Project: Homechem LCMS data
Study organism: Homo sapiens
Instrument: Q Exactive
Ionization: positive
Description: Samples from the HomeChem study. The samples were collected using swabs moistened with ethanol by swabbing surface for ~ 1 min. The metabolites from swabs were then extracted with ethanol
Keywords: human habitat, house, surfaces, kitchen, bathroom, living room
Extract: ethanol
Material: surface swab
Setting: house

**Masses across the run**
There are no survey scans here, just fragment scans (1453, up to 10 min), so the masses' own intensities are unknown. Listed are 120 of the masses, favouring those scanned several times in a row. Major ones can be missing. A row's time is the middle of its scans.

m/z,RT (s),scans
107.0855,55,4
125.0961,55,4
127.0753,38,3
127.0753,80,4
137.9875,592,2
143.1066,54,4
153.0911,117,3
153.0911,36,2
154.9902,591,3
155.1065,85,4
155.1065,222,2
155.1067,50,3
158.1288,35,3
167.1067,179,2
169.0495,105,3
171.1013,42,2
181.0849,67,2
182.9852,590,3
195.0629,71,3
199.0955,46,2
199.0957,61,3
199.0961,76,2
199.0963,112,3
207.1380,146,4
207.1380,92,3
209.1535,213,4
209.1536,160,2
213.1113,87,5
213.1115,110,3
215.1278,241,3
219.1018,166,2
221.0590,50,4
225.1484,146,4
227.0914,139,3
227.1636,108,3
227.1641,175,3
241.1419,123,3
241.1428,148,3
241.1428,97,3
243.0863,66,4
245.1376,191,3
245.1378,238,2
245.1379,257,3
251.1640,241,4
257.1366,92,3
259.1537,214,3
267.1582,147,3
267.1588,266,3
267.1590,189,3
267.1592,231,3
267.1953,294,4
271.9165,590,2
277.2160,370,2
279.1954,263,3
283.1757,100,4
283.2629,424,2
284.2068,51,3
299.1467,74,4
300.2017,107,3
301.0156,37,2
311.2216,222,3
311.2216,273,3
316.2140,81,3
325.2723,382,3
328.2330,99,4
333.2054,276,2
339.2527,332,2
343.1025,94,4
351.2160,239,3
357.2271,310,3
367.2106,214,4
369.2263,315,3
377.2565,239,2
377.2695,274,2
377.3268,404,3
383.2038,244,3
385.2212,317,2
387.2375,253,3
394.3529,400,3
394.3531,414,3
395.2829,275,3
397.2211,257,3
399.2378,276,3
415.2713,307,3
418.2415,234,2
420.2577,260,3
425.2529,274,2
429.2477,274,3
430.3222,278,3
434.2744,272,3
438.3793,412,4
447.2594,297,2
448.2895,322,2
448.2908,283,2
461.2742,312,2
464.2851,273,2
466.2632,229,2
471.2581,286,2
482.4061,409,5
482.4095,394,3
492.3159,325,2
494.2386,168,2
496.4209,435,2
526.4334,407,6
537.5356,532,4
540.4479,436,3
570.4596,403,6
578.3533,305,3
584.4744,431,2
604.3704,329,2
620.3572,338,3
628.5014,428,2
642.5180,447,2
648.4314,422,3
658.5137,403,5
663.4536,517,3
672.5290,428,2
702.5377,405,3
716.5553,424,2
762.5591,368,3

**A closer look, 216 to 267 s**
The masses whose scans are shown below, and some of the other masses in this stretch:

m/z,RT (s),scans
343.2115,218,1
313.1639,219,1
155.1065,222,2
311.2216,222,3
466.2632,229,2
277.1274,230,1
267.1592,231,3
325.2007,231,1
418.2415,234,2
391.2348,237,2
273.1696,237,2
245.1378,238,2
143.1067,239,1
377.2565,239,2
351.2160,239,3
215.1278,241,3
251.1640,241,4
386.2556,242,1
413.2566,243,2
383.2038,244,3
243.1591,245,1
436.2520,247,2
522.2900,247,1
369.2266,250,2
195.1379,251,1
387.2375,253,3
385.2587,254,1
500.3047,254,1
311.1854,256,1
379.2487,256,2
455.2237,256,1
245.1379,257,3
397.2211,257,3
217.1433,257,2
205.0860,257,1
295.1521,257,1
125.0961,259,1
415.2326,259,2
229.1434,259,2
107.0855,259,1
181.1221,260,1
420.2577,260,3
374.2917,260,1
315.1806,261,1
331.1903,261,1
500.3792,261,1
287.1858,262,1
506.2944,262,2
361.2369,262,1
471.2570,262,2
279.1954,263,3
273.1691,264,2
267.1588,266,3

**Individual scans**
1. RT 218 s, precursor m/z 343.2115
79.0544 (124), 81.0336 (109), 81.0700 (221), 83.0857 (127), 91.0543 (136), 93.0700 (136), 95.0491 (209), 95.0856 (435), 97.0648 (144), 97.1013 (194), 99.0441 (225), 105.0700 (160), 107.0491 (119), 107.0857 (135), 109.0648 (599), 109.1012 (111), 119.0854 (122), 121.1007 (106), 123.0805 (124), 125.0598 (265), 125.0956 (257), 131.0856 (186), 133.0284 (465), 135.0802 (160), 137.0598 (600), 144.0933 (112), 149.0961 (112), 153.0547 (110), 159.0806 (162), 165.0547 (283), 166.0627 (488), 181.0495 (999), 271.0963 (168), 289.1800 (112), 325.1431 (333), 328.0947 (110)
The ion is C18H31O6+. This ion alone may not settle the call.
Assigned peaks:
  79.0544: C6H7+
  81.0336: C5H5O+
  81.0700: C6H9+
  83.0857: C6H11+
  91.0543: C7H7+
  93.0700: C7H9+
  95.0491: C6H7O+
  95.0856: C7H11+
  97.0648: C6H9O+
  97.1013: C7H13+
  99.0441: C5H7O2+
  105.0700: C8H9+
  107.0491: C7H7O+
  107.0857: C8H11+
  109.0648: C7H9O+
  109.1012: C8H13+
  119.0854: C9H11+
  121.1007: C9H13+
  123.0805: C8H11O+
  125.0598: C7H9O2+
  131.0856: C10H11+
  133.0284: C8H5O2+
  137.0598: C8H9O2+
  144.0933: C11H12+•
  149.0961: C10H13O+ loss of C8H18O5
  153.0547: C8H9O3+ loss of C10H22O3
  159.0806: C11H11O+
  165.0547: C9H9O3+
  166.0627: C9H10O3+•
  181.0495: C9H9O4+
  289.1800: C18H25O3+ loss of 3 H2O

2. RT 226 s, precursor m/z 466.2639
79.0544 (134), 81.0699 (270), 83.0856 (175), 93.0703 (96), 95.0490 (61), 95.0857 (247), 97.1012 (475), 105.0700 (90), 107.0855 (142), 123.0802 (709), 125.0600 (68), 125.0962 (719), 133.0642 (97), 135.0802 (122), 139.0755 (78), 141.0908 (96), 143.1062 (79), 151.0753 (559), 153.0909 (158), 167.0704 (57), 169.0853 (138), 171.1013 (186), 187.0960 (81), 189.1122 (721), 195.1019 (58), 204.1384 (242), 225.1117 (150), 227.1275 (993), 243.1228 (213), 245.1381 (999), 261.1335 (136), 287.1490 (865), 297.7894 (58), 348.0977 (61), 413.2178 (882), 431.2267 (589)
The ion is C21H40NO10+.
Assigned peaks:
  79.0544: C6H7+
  81.0699: C6H9+
  83.0856: C6H11+
  93.0703: C7H9+
  95.0490: C6H7O+
  95.0857: C7H11+
  97.1012: C7H13+
  105.0700: C8H9+
  107.0855: C8H11+
  123.0802: C8H11O+
  125.0600: C7H9O2+
  133.0642: C9H9O+
  139.0755: C8H11O2+
  141.0908: C8H13O2+
  143.1062: C8H15O2+
  151.0753: C9H11O2+
  153.0909: C9H13O2+
  167.0704: C9H11O3+
  169.0853: C9H13O3+
  171.1013: C9H15O3+
  187.0960: C9H15O4+
  189.1122: C9H17O4+
  195.1019: C11H15O3+
  204.1384: C13H18NO+
  225.1117: C12H17O4+
  227.1275: C12H19O4+
  243.1228: C12H19O5+
  245.1381: C12H21O5+
  261.1335: C12H21O6+
  287.1490: C14H23O6+ loss of C7H17NO4
  413.2178: C21H33O8+ loss of 2 H2O + NH3
  431.2267: C21H35O9+ loss of H2O + NH3

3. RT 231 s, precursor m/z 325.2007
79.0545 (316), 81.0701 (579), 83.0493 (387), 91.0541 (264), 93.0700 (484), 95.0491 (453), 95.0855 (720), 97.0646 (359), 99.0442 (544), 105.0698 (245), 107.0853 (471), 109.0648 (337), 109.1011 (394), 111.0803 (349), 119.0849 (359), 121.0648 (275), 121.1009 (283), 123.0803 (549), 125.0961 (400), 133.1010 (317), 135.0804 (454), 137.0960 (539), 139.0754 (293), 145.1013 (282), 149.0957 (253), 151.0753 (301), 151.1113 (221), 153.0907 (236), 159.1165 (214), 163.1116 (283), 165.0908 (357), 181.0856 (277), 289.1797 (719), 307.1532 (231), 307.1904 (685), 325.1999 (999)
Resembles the [M+H-2H2O]+ spectrum of FA 18:2;O3 (m/z 293.2111); the precursor differs by +O2. Ion formula C18H29O5+. The scaffold is a hypothesis.
Assigned peaks:
  79.0545: C6H7+
  81.0701: C6H9+
  91.0541: C7H7+
  93.0700: C7H9+
  95.0491: C6H7O+
  95.0855: C7H11+
  97.0646: C6H9O+
  99.0442: C5H7O2+
  105.0698: C8H9+
  107.0853: C8H11+
  109.0648: C7H9O+
  109.1011: C8H13+
  119.0849: C9H11+
  121.0648: C8H9O+
  121.1009: C9H13+
  123.0803: C8H11O+
  133.1010: C10H13+ loss of C8H16O5
  137.0960: C9H13O+ loss of C9H16O4
  139.0754: C8H11O2+ loss of C10H18O3
  145.1013: C11H13+ loss of C7H16O5
  149.0957: C10H13O+ loss of C8H16O4
  151.0753: C9H11O2+ loss of C9H18O3
  151.1113: C10H15O+ loss of C8H14O4
  153.0907: C9H13O2+ loss of C9H16O3
  159.1165: C12H15+ loss of C6H14O5
  163.1116: C11H15O+ loss of C7H14O4
  165.0908: C10H13O2+ loss of C8H16O3
  181.0856: C10H13O3+ loss of C8H16O2
  289.1797: C18H25O3+ loss of 2 H2O
  307.1904: C18H27O4+ loss of H2O
  325.1999: C18H29O5+ precursor

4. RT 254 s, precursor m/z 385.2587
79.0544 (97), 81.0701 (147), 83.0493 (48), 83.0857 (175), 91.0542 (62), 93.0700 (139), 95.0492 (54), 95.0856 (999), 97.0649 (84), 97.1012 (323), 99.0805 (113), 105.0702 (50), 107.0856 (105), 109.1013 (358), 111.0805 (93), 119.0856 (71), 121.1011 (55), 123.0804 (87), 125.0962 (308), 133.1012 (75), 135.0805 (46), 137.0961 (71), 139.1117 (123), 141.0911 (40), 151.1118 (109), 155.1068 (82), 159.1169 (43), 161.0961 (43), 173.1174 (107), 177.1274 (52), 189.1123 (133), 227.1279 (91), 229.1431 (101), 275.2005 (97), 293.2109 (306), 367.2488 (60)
Tentative composition C21H37O6+.
Assigned peaks:
  79.0544: C6H7+
  81.0701: C6H9+
  83.0493: C5H7O+
  83.0857: C6H11+
  91.0542: C7H7+
  93.0700: C7H9+
  95.0492: C6H7O+
  95.0856: C7H11+
  97.0649: C6H9O+
  97.1012: C7H13+
  99.0805: C6H11O+
  105.0702: C8H9+
  107.0856: C8H11+
  109.1013: C8H13+
  111.0805: C7H11O+
  119.0856: C9H11+
  121.1011: C9H13+
  123.0804: C8H11O+
  133.1012: C10H13+
  137.0961: C9H13O+
  139.1117: C9H15O+
  141.0911: C8H13O2+
  151.1118: C10H15O+
  155.1068: C9H15O2+
  159.1169: C12H15+
  161.0961: C11H13O+
  173.1174: C9H17O3+
  177.1274: C12H17O+
  189.1123: C9H17O4+ loss of C12H20O2
  227.1279: C12H19O4+ loss of C9H18O2
  229.1431: C12H21O4+ loss of C9H16O2
  275.2005: C18H27O2+
  293.2109: C18H29O3+ loss of C3H8O3
  367.2488: C21H35O5+ loss of H2O

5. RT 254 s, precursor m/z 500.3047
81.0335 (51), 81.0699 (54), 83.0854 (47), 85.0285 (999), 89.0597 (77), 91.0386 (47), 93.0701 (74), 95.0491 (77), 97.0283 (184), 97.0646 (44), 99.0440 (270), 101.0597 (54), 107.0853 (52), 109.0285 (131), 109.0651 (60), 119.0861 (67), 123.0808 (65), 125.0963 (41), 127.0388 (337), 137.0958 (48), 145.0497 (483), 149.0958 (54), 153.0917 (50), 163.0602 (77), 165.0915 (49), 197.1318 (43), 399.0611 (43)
Likely formula C22H42O11 ([M+NH4]+, ion C22H46NO11+).
Assigned peaks:
  81.0335: C5H5O+
  81.0699: C6H9+
  83.0854: C6H11+
  85.0285: C4H5O2+
  89.0597: C4H9O2+
  91.0386: C3H7O3+
  93.0701: C7H9+
  95.0491: C6H7O+
  97.0283: C5H5O2+
  97.0646: C6H9O+
  99.0440: C5H7O2+
  101.0597: C5H9O2+
  107.0853: C8H11+
  109.0285: C6H5O2+
  109.0651: C7H9O+
  119.0861: C9H11+
  123.0808: C8H11O+
  127.0388: C6H7O3+
  137.0958: C9H13O+
  145.0497: C6H9O4+
  149.0958: C10H13O+
  153.0917: C9H13O2+
  163.0602: C6H11O5+
  165.0915: C10H13O2+
  197.1318: C15H17+

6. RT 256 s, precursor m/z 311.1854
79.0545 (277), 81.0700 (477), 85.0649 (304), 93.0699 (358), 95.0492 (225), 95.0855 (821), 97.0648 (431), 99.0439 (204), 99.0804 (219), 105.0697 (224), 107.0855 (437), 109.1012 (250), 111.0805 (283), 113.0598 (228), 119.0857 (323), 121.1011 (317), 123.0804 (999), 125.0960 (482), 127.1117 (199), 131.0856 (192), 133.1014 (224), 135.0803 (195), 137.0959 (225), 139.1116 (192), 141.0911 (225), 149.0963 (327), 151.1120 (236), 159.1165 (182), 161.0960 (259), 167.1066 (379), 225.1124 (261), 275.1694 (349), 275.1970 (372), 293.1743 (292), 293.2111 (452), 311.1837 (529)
The ion is C17H27O5+.
Assigned peaks:
  79.0545: C6H7+
  81.0700: C6H9+
  85.0649: C5H9O+
  93.0699: C7H9+
  95.0492: C6H7O+
  95.0855: C7H11+
  97.0648: C6H9O+
  99.0439: C5H7O2+
  99.0804: C6H11O+
  105.0697: C8H9+
  107.0855: C8H11+
  109.1012: C8H13+
  111.0805: C7H11O+
  113.0598: C6H9O2+ loss of C11H18O3
  119.0857: C9H11+ loss of C8H16O5
  121.1011: C9H13+ loss of C8H14O5
  123.0804: C8H11O+ loss of C9H16O4
  127.1117: C8H15O+ loss of C9H12O4
  131.0856: C10H11+ loss of C7H16O5
  133.1014: C10H13+ loss of C7H14O5
  137.0959: C9H13O+ loss of C8H14O4
  139.1116: C9H15O+ loss of C8H12O4
  141.0911: C8H13O2+ loss of C9H14O3
  149.0963: C10H13O+ loss of C7H14O4
  151.1120: C10H15O+ loss of C7H12O4
  159.1165: C12H15+ loss of C5H12O5
  161.0960: C11H13O+ loss of C6H14O4
  167.1066: C10H15O2+ loss of C7H12O3
  225.1124: C12H17O4+ loss of C5H10O
  293.1743: C17H25O4+ loss of H2O
  311.1837: C17H27O5+ precursor

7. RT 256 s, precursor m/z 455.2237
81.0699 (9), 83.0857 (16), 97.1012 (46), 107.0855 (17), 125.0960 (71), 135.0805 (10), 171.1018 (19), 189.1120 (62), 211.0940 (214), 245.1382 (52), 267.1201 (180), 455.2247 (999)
Tentative composition C21H36NaO9+.
Assigned peaks:
  81.0699: C6H9+
  83.0857: C6H11+
  97.1012: C7H13+
  107.0855: C8H11+
  171.1018: C9H15O3+
  189.1120: C9H17O4+
  211.0940: C9H16NaO4+
  245.1382: C12H21O5+
  267.1201: C12H20NaO5+ loss of C9H16O4
  455.2247: C21H36NaO9+ precursor

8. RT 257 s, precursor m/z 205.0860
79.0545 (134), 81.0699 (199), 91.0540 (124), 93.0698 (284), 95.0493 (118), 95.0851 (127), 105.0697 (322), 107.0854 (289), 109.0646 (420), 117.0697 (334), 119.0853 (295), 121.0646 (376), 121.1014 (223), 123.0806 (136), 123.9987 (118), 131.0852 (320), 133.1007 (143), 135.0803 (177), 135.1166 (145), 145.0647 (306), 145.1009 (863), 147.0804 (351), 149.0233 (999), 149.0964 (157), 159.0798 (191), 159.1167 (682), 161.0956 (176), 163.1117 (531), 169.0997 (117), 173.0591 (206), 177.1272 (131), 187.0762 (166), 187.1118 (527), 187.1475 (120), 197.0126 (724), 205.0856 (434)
The ion is C12H13O3+.
Assigned peaks:
  79.0545: C6H7+ loss of C6H6O3
  81.0699: C6H9+ loss of C6H4O3
  91.0540: C7H7+ loss of C5H6O3
  93.0698: C7H9+ loss of C5H4O3
  95.0493: C6H7O+ loss of C6H6O2
  105.0697: C8H9+ loss of C4H4O3
  107.0854: C8H11+ loss of C4H2O3
  109.0646: C7H9O+ loss of C5H4O2
  117.0697: C9H9+ loss of C3H4O3
  119.0853: C9H11+ loss of C3H2O3
  121.0646: C8H9O+ loss of C4H4O2
  121.1014: C9H13+ loss of C3O3
  123.0806: C8H11O+ loss of C4H2O2
  131.0852: C10H11+ loss of C2H2O3
  133.1007: C10H13+ loss of C2O3
  145.0647: C10H9O+ loss of C2H4O2
  147.0804: C10H11O+ loss of C2H2O2
  149.0233: C8H5O3+ loss of C4H8
  149.0964: C10H13O+ loss of C2O2
  159.0798: C11H11O+ loss of CH2O2
  161.0956: C11H13O+ loss of CO2
  173.0591: C11H9O2+ loss of CH4O
  187.0762: C12H11O2+ loss of H2O
  205.0856: C12H13O3+ precursor
Structure candidates for C12H14O4 [M+H-H2O]+, most likely first:
  Monobutyl phthalate, CCCCOC(=O)c1ccccc1C(=O)O: 0.16
  not listed: 0.84

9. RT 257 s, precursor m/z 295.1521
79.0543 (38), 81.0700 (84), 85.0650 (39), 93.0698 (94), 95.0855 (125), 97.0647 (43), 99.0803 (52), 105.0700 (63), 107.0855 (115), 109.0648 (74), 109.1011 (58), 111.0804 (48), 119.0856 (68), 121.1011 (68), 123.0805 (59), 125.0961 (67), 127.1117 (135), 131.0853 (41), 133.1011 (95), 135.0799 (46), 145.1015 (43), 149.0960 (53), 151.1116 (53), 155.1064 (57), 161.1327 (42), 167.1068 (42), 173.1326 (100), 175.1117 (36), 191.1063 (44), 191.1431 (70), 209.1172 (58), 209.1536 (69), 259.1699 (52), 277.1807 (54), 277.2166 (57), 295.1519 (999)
Tentative composition C14H24NaO5+. This ion alone may not settle the call.
Assigned peaks:
  79.0543: C6H7+
  81.0700: C6H9+
  85.0650: C5H9O+
  93.0698: C7H9+
  95.0855: C7H11+
  97.0647: C6H9O+ loss of C8H15NaO4
  99.0803: C6H11O+ loss of C8H13NaO4
  105.0700: C8H9+
  107.0855: C8H11+ loss of C6H13NaO5
  109.0648: C7H9O+ loss of C7H15NaO4
  109.1011: C8H13+ loss of C6H11NaO5
  111.0804: C7H11O+ loss of C7H13NaO4
  119.0856: C9H11+
  121.1011: C9H13+ loss of C5H11NaO5
  123.0805: C8H11O+ loss of C6H13NaO4
  127.1117: C8H15O+ loss of C6H9NaO4
  131.0853: C10H11+
  133.1011: C10H13+
  145.1015: C11H13+
  149.0960: C10H13O+
  151.1116: C10H15O+ loss of C4H9NaO4
  155.1064: C9H15O2+ loss of C5H9NaO3
  161.1327: C12H17+
  167.1068: C10H15O2+ loss of C4H9NaO3
  173.1326: C13H17+
  175.1117: C12H15O+
  191.1063: C12H15O2+
  191.1431: C13H19O+
  209.1172: C12H17O3+
  209.1536: C13H21O2+ loss of CH3NaO3
  295.1519: C14H24NaO5+ precursor

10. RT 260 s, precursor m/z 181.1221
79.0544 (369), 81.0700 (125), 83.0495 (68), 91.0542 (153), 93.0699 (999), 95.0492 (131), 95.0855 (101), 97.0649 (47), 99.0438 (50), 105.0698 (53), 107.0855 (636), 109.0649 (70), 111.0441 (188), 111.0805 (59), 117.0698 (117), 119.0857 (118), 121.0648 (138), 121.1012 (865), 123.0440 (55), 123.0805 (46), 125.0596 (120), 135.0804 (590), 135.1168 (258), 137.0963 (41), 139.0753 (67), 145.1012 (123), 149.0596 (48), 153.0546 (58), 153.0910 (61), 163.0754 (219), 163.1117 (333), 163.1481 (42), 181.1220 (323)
The ion is C11H17O2+.
Assigned peaks:
  79.0544: C6H7+ loss of C5H10O2
  81.0700: C6H9+ loss of C5H8O2
  83.0495: C5H7O+ loss of C6H10O
  91.0542: C7H7+ loss of C4H10O2
  93.0699: C7H9+ loss of C4H8O2
  95.0492: C6H7O+ loss of C5H10O
  95.0855: C7H11+ loss of C4H6O2
  97.0649: C6H9O+ loss of C5H8O
  99.0438: C5H7O2+ loss of C6H10
  105.0698: C8H9+ loss of C3H8O2
  107.0855: C8H11+ loss of C3H6O2
  109.0649: C7H9O+ loss of C4H8O
  111.0441: C6H7O2+ loss of C5H10
  111.0805: C7H11O+ loss of C4H6O
  117.0698: C9H9+
  119.0857: C9H11+ loss of C2H6O2
  121.0648: C8H9O+ loss of C3H8O
  121.1012: C9H13+ loss of C2H4O2
  123.0440: C7H7O2+ loss of C4H10
  123.0805: C8H11O+ loss of C3H6O
  125.0596: C7H9O2+ loss of C4H8
  135.1168: C10H15+ loss of CH2O2
  137.0963: C9H13O+ loss of C2H4O
  139.0753: C8H11O2+ loss of C3H6
  145.1012: C11H13+ loss of 2 H2O
  153.0910: C9H13O2+ loss of C2H4
  163.1117: C11H15O+ loss of H2O
  181.1220: C11H17O2+ precursor

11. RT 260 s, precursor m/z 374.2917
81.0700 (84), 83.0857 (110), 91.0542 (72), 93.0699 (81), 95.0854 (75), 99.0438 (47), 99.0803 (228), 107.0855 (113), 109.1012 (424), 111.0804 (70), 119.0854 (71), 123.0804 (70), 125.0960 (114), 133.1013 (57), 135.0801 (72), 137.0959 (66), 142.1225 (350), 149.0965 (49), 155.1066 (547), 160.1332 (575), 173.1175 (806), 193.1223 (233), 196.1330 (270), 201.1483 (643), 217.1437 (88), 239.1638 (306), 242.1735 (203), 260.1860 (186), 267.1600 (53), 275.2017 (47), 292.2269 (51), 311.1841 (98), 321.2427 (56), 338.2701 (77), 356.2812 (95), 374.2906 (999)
Tentative composition C20H40NO5+.
Assigned peaks:
  81.0700: C6H9+
  83.0857: C6H11+
  91.0542: C7H7+
  93.0699: C7H9+
  95.0854: C7H11+
  99.0438: C5H7O2+
  99.0803: C6H11O+
  107.0855: C8H11+
  109.1012: C8H13+
  111.0804: C7H11O+
  119.0854: C9H11+
  123.0804: C8H11O+
  133.1013: C10H13+
  137.0959: C9H13O+
  142.1225: C8H16NO+
  149.0965: C10H13O+
  155.1066: C9H15O2+
  160.1332: C8H18NO2+
  173.1175: C9H17O3+
  193.1223: C12H17O2+
  196.1330: C11H18NO2+
  201.1483: C11H21O3+ loss of C9H19NO2
  217.1437: C11H21O4+ loss of C9H19NO
  260.1860: C13H26NO4+ loss of C7H14O
  292.2269: C18H30NO2+
  321.2427: C20H33O3+ loss of 2 H2O + NH3
  338.2701: C20H36NO3+ loss of 2 H2O
  374.2906: C20H40NO5+ precursor

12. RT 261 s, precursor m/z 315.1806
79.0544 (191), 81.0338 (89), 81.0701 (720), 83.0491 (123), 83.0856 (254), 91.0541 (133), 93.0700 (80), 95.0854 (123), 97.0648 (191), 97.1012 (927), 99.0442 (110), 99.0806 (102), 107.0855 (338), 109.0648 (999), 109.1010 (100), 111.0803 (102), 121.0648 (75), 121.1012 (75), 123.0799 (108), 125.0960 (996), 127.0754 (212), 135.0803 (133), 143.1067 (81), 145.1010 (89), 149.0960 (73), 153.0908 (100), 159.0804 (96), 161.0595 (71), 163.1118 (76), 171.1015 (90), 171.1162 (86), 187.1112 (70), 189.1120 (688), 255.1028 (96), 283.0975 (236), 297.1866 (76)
Likely formula C16H26O6 ([M+H]+, ion C16H27O6+).
Assigned peaks:
  79.0544: C6H7+
  81.0338: C5H5O+
  81.0701: C6H9+
  83.0491: C5H7O+
  83.0856: C6H11+
  91.0541: C7H7+
  93.0700: C7H9+
  95.0854: C7H11+
  97.0648: C6H9O+
  97.1012: C7H13+
  99.0442: C5H7O2+
  99.0806: C6H11O+
  107.0855: C8H11+
  109.0648: C7H9O+
  109.1010: C8H13+
  111.0803: C7H11O+
  121.0648: C8H9O+ loss of C8H18O5
  121.1012: C9H13+ loss of C7H14O6
  123.0799: C8H11O+ loss of C8H16O5
  127.0754: C7H11O2+ loss of C9H16O4
  143.1067: C8H15O2+ loss of C8H12O4
  145.1010: C11H13+
  149.0960: C10H13O+ loss of C6H14O5
  153.0908: C9H13O2+ loss of C7H14O4
  159.0804: C11H11O+
  161.0595: C10H9O2+
  163.1118: C11H15O+ loss of C5H12O5
  171.1015: C9H15O3+ loss of C7H12O3
  171.1162: C13H15+
  187.1112: C13H15O+
  189.1120: C9H17O4+ loss of C7H10O2

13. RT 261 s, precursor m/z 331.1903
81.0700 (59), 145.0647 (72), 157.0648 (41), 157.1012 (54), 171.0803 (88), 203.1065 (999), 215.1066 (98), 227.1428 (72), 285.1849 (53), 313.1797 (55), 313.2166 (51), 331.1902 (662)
The ion is C20H27O4+.
Assigned peaks:
  81.0700: C6H9+
  145.0647: C10H9O+ loss of C10H18O3
  157.0648: C11H9O+ loss of C9H18O3
  157.1012: C12H13+ loss of C8H14O4
  171.0803: C12H11O+ loss of C8H16O3
  203.1065: C13H15O2+ loss of C7H12O2
  215.1066: C14H15O2+ loss of C6H12O2
  227.1428: C16H19O+ loss of C4H8O3
  285.1849: C19H25O2+ loss of CH2O2
  313.1797: C20H25O3+ loss of H2O
  331.1902: C20H27O4+ precursor

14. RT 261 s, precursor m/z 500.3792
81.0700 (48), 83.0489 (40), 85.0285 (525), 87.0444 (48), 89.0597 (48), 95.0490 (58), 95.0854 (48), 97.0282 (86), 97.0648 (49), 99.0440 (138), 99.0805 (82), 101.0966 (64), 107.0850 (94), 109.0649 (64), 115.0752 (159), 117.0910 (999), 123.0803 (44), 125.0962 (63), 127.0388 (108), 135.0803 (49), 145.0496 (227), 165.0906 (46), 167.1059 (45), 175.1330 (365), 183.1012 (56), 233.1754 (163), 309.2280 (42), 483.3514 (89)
Tentatively PPG (8), CC(O)COC(C)COC(C)COC(C)COC(C)COC(C)COC(C)COC(C)CO or a related isomer (C24H50O9, [M+NH4]+).
Assigned peaks:
  81.0700: C6H9+
  83.0489: C5H7O+
  85.0285: C4H5O2+
  87.0444: C4H7O2+
  89.0597: C4H9O2+
  95.0490: C6H7O+
  95.0854: C7H11+
  97.0282: C5H5O2+
  97.0648: C6H9O+
  99.0440: C5H7O2+
  99.0805: C6H11O+
  101.0966: C6H13O+
  107.0850: C8H11+
  109.0649: C7H9O+
  115.0752: C6H11O2+
  117.0910: C6H13O2+
  123.0803: C8H11O+
  127.0388: C6H7O3+
  145.0496: C6H9O4+
  165.0906: C10H13O2+
  167.1059: C10H15O2+
  175.1330: C9H19O3+
  183.1012: C10H15O3+
  233.1754: C12H25O4+
  309.2280: C15H33O6+ loss of C9H21NO3
  483.3514: C24H51O9+ loss of NH3
Structure candidates for C24H50O9 [M+NH4]+, most likely first:
  PPG (8), CC(O)COC(C)COC(C)COC(C)COC(C)COC(C)COC(C)COC(C)CO: 0.18
  OCCCOCCCOCCCOCCCOCCCOCCCOCCCOCCCO: 0.04
  not listed: 0.78

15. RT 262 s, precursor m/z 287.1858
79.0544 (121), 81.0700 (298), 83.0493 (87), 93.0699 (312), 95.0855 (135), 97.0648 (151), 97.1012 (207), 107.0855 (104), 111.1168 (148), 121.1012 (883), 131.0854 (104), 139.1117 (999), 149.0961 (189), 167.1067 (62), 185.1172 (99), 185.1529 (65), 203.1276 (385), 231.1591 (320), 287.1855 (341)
Likely formula C15H26O5 ([M+H]+, ion C15H27O5+).
Assigned peaks:
  79.0544: C6H7+
  81.0700: C6H9+
  83.0493: C5H7O+
  93.0699: C7H9+ loss of C8H18O5
  95.0855: C7H11+ loss of C8H16O5
  97.0648: C6H9O+ loss of C9H18O4
  97.1012: C7H13+ loss of C8H14O5
  107.0855: C8H11+ loss of C7H16O5
  111.1168: C8H15+ loss of C7H12O5
  121.1012: C9H13+ loss of C6H14O5
  131.0854: C10H11+
  139.1117: C9H15O+ loss of C6H12O4
  149.0961: C10H13O+
  167.1067: C10H15O2+ loss of C5H12O3
  185.1172: C10H17O3+ loss of C5H10O2
  185.1529: C11H21O2+ loss of C4H6O3
  203.1276: C10H19O4+ loss of C5H8O
  231.1591: C12H23O4+ loss of C3H4O
  287.1855: C15H27O5+ precursor

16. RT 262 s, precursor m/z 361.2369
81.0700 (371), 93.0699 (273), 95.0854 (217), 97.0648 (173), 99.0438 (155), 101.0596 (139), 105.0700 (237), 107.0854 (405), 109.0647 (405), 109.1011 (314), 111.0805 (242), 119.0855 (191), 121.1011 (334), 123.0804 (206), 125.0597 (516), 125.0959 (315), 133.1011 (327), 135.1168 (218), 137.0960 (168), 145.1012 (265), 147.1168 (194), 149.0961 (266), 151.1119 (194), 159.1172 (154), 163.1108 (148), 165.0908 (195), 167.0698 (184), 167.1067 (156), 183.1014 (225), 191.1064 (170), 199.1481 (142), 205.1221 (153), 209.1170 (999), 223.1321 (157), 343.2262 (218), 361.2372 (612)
The ion is C22H33O4+.
Assigned peaks:
  81.0700: C6H9+
  93.0699: C7H9+
  95.0854: C7H11+
  97.0648: C6H9O+
  99.0438: C5H7O2+
  101.0596: C5H9O2+
  105.0700: C8H9+
  107.0854: C8H11+
  109.0647: C7H9O+
  109.1011: C8H13+
  111.0805: C7H11O+
  119.0855: C9H11+
  121.1011: C9H13+
  123.0804: C8H11O+
  125.0597: C7H9O2+
  133.1011: C10H13+
  135.1168: C10H15+
  137.0960: C9H13O+
  145.1012: C11H13+
  147.1168: C11H15+
  149.0961: C10H13O+
  151.1119: C10H15O+
  159.1172: C12H15+
  163.1108: C11H15O+ loss of C11H18O3
  165.0908: C10H13O2+ loss of C12H20O2
  167.0698: C9H11O3+ loss of C13H22O
  167.1067: C10H15O2+ loss of C12H18O2
  183.1014: C10H15O3+ loss of C12H18O
  191.1064: C12H15O2+ loss of C10H18O2
  199.1481: C15H19+ loss of C7H14O4
  205.1221: C13H17O2+ loss of C9H16O2
  209.1170: C12H17O3+ loss of C10H16O
  223.1321: C13H19O3+ loss of C9H14O
  343.2262: C22H31O3+ loss of H2O
  361.2372: C22H33O4+ precursor

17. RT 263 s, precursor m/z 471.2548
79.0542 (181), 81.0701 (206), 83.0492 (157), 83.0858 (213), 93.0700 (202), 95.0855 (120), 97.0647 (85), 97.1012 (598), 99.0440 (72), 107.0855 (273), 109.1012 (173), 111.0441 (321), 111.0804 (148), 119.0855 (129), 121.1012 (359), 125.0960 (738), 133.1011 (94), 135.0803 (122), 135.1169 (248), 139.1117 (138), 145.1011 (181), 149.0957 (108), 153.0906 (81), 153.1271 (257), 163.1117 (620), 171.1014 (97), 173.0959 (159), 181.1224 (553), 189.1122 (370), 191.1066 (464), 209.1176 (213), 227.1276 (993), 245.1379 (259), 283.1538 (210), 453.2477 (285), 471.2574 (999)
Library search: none. Tentative formulas, best first: C31H35O4+ 0.25. Small ions: 171.1014 C9H15O3+, 163.1117 C11H15O+, 153.1271 C10H17O+, 149.0957 C10H13O+, 145.1011 C11H13+, 139.1117 C9H15O+, 135.1169 C10H15+, 133.1011 C10H13+, 121.1012 C9H13+, 119.0855 C9H11+, 111.0804 C7H11O+, 111.0441 C6H7O2+, 109.1012 C8H13+, 107.0855 C8H11+, 99.0440 C5H7O2+, 97.1012 C7H13+, 97.0647 C6H9O+, 95.0855 C7H11+, 93.0700 C7H9+, 83.0858 C6H11+, 83.0492 C5H7O+, 81.0701 C6H9+, 79.0542 C6H7+.

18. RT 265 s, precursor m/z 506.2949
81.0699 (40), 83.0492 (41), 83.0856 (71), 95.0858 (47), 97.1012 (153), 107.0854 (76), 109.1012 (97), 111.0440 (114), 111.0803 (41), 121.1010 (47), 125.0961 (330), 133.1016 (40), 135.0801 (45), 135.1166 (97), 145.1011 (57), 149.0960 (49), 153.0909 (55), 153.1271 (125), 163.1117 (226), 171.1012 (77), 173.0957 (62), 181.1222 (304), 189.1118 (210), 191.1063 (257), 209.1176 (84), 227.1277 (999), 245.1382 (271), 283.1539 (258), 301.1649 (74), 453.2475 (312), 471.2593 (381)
Likely formula C24H40O10 ([M+NH4]+, ion C24H44NO10+).
Assigned peaks:
  81.0699: C6H9+
  83.0492: C5H7O+
  83.0856: C6H11+
  95.0858: C7H11+
  97.1012: C7H13+
  107.0854: C8H11+
  109.1012: C8H13+
  111.0440: C6H7O2+
  111.0803: C7H11O+
  121.1010: C9H13+
  133.1016: C10H13+
  135.1166: C10H15+
  145.1011: C11H13+
  149.0960: C10H13O+
  153.0909: C9H13O2+
  153.1271: C10H17O+
  163.1117: C11H15O+
  171.1012: C9H15O3+
  173.0957: C12H13O+
  181.1222: C11H17O2+
  189.1118: C9H17O4+
  191.1063: C12H15O2+
  209.1176: C12H17O3+
  227.1277: C12H19O4+
  245.1382: C12H21O5+
  283.1539: C15H23O5+
  301.1649: C15H25O6+
  453.2475: C24H37O8+ loss of 2 H2O + NH3
  471.2593: C24H39O9+ loss of H2O + NH3

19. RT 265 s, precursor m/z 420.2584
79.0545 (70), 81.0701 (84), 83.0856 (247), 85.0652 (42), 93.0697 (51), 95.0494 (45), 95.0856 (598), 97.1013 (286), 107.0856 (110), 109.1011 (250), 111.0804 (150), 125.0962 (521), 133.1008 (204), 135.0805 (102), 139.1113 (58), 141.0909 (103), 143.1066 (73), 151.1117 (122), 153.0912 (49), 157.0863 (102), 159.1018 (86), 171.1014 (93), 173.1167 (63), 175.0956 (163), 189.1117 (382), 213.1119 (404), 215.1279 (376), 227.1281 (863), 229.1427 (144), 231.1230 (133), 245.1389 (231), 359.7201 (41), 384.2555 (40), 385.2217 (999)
Tentative composition C20H38NO8+.
Assigned peaks:
  79.0545: C6H7+
  81.0701: C6H9+
  83.0856: C6H11+
  85.0652: C5H9O+
  93.0697: C7H9+
  95.0494: C6H7O+
  95.0856: C7H11+
  97.1013: C7H13+
  107.0856: C8H11+
  109.1011: C8H13+
  111.0804: C7H11O+
  133.1008: C10H13+
  139.1113: C9H15O+
  141.0909: C8H13O2+
  143.1066: C8H15O2+
  151.1117: C10H15O+
  153.0912: C9H13O2+
  157.0863: C8H13O3+
  159.1018: C8H15O3+
  171.1014: C9H15O3+
  173.1167: C9H17O3+
  175.0956: C8H15O4+
  189.1117: C9H17O4+
  213.1119: C11H17O4+
  215.1279: C11H19O4+
  227.1281: C12H19O4+ loss of C8H19NO4
  229.1427: C12H21O4+ loss of C8H17NO4
  231.1230: C11H19O5+ loss of C9H19NO3
  245.1389: C12H21O5+ loss of C8H17NO3
  385.2217: C20H33O7+ loss of H2O + NH3

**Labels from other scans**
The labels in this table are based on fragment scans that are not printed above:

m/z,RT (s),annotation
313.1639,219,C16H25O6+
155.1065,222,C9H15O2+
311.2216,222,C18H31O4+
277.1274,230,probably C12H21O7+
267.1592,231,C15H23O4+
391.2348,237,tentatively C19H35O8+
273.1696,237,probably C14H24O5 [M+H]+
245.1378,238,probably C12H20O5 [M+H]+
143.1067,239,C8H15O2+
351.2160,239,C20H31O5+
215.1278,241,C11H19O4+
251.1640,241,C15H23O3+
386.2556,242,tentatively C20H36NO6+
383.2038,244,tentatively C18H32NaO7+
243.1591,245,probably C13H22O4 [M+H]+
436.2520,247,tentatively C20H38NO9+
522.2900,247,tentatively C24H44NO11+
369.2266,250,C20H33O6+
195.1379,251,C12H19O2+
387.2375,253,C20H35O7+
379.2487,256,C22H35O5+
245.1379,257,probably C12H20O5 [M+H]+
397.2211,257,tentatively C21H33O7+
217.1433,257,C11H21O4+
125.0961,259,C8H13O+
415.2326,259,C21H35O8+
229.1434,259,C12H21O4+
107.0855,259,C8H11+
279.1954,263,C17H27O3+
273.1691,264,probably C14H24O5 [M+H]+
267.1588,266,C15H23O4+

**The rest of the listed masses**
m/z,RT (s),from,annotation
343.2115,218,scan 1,probably C18H31O6+
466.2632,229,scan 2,C21H40NO10+
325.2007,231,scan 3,C18H29O5+
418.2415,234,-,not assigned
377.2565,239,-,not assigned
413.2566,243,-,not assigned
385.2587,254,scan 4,tentatively C21H37O6+
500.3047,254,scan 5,probably C22H42O11 [M+NH4]+
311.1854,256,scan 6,C17H27O5+
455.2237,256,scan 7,tentatively C21H36NaO9+
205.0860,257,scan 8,C12H13O3+
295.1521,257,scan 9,tentatively C14H24NaO5+
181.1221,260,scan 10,C11H17O2+
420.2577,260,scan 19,tentatively C20H38NO8+
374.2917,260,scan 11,tentatively C20H40NO5+
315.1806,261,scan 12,probably C16H26O6 [M+H]+
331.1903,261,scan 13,C20H27O4+
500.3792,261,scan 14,"tentatively PPG (8) or an isomer, C24H50O9 [M+NH4]+, usually a lab contaminant"
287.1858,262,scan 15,probably C15H26O5 [M+H]+
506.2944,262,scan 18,probably C24H40O10 [M+NH4]+
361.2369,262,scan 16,C22H33O4+
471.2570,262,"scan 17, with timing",probably [M+H-H2O]+ of the molecule that gives 506.2944 (C24H40O10)

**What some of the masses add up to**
- At 262 s, 2 masses probably come from one molecule, C24H40O10: 506.2944 [M+NH4]+ and 471.2570 [M+H-H2O]+.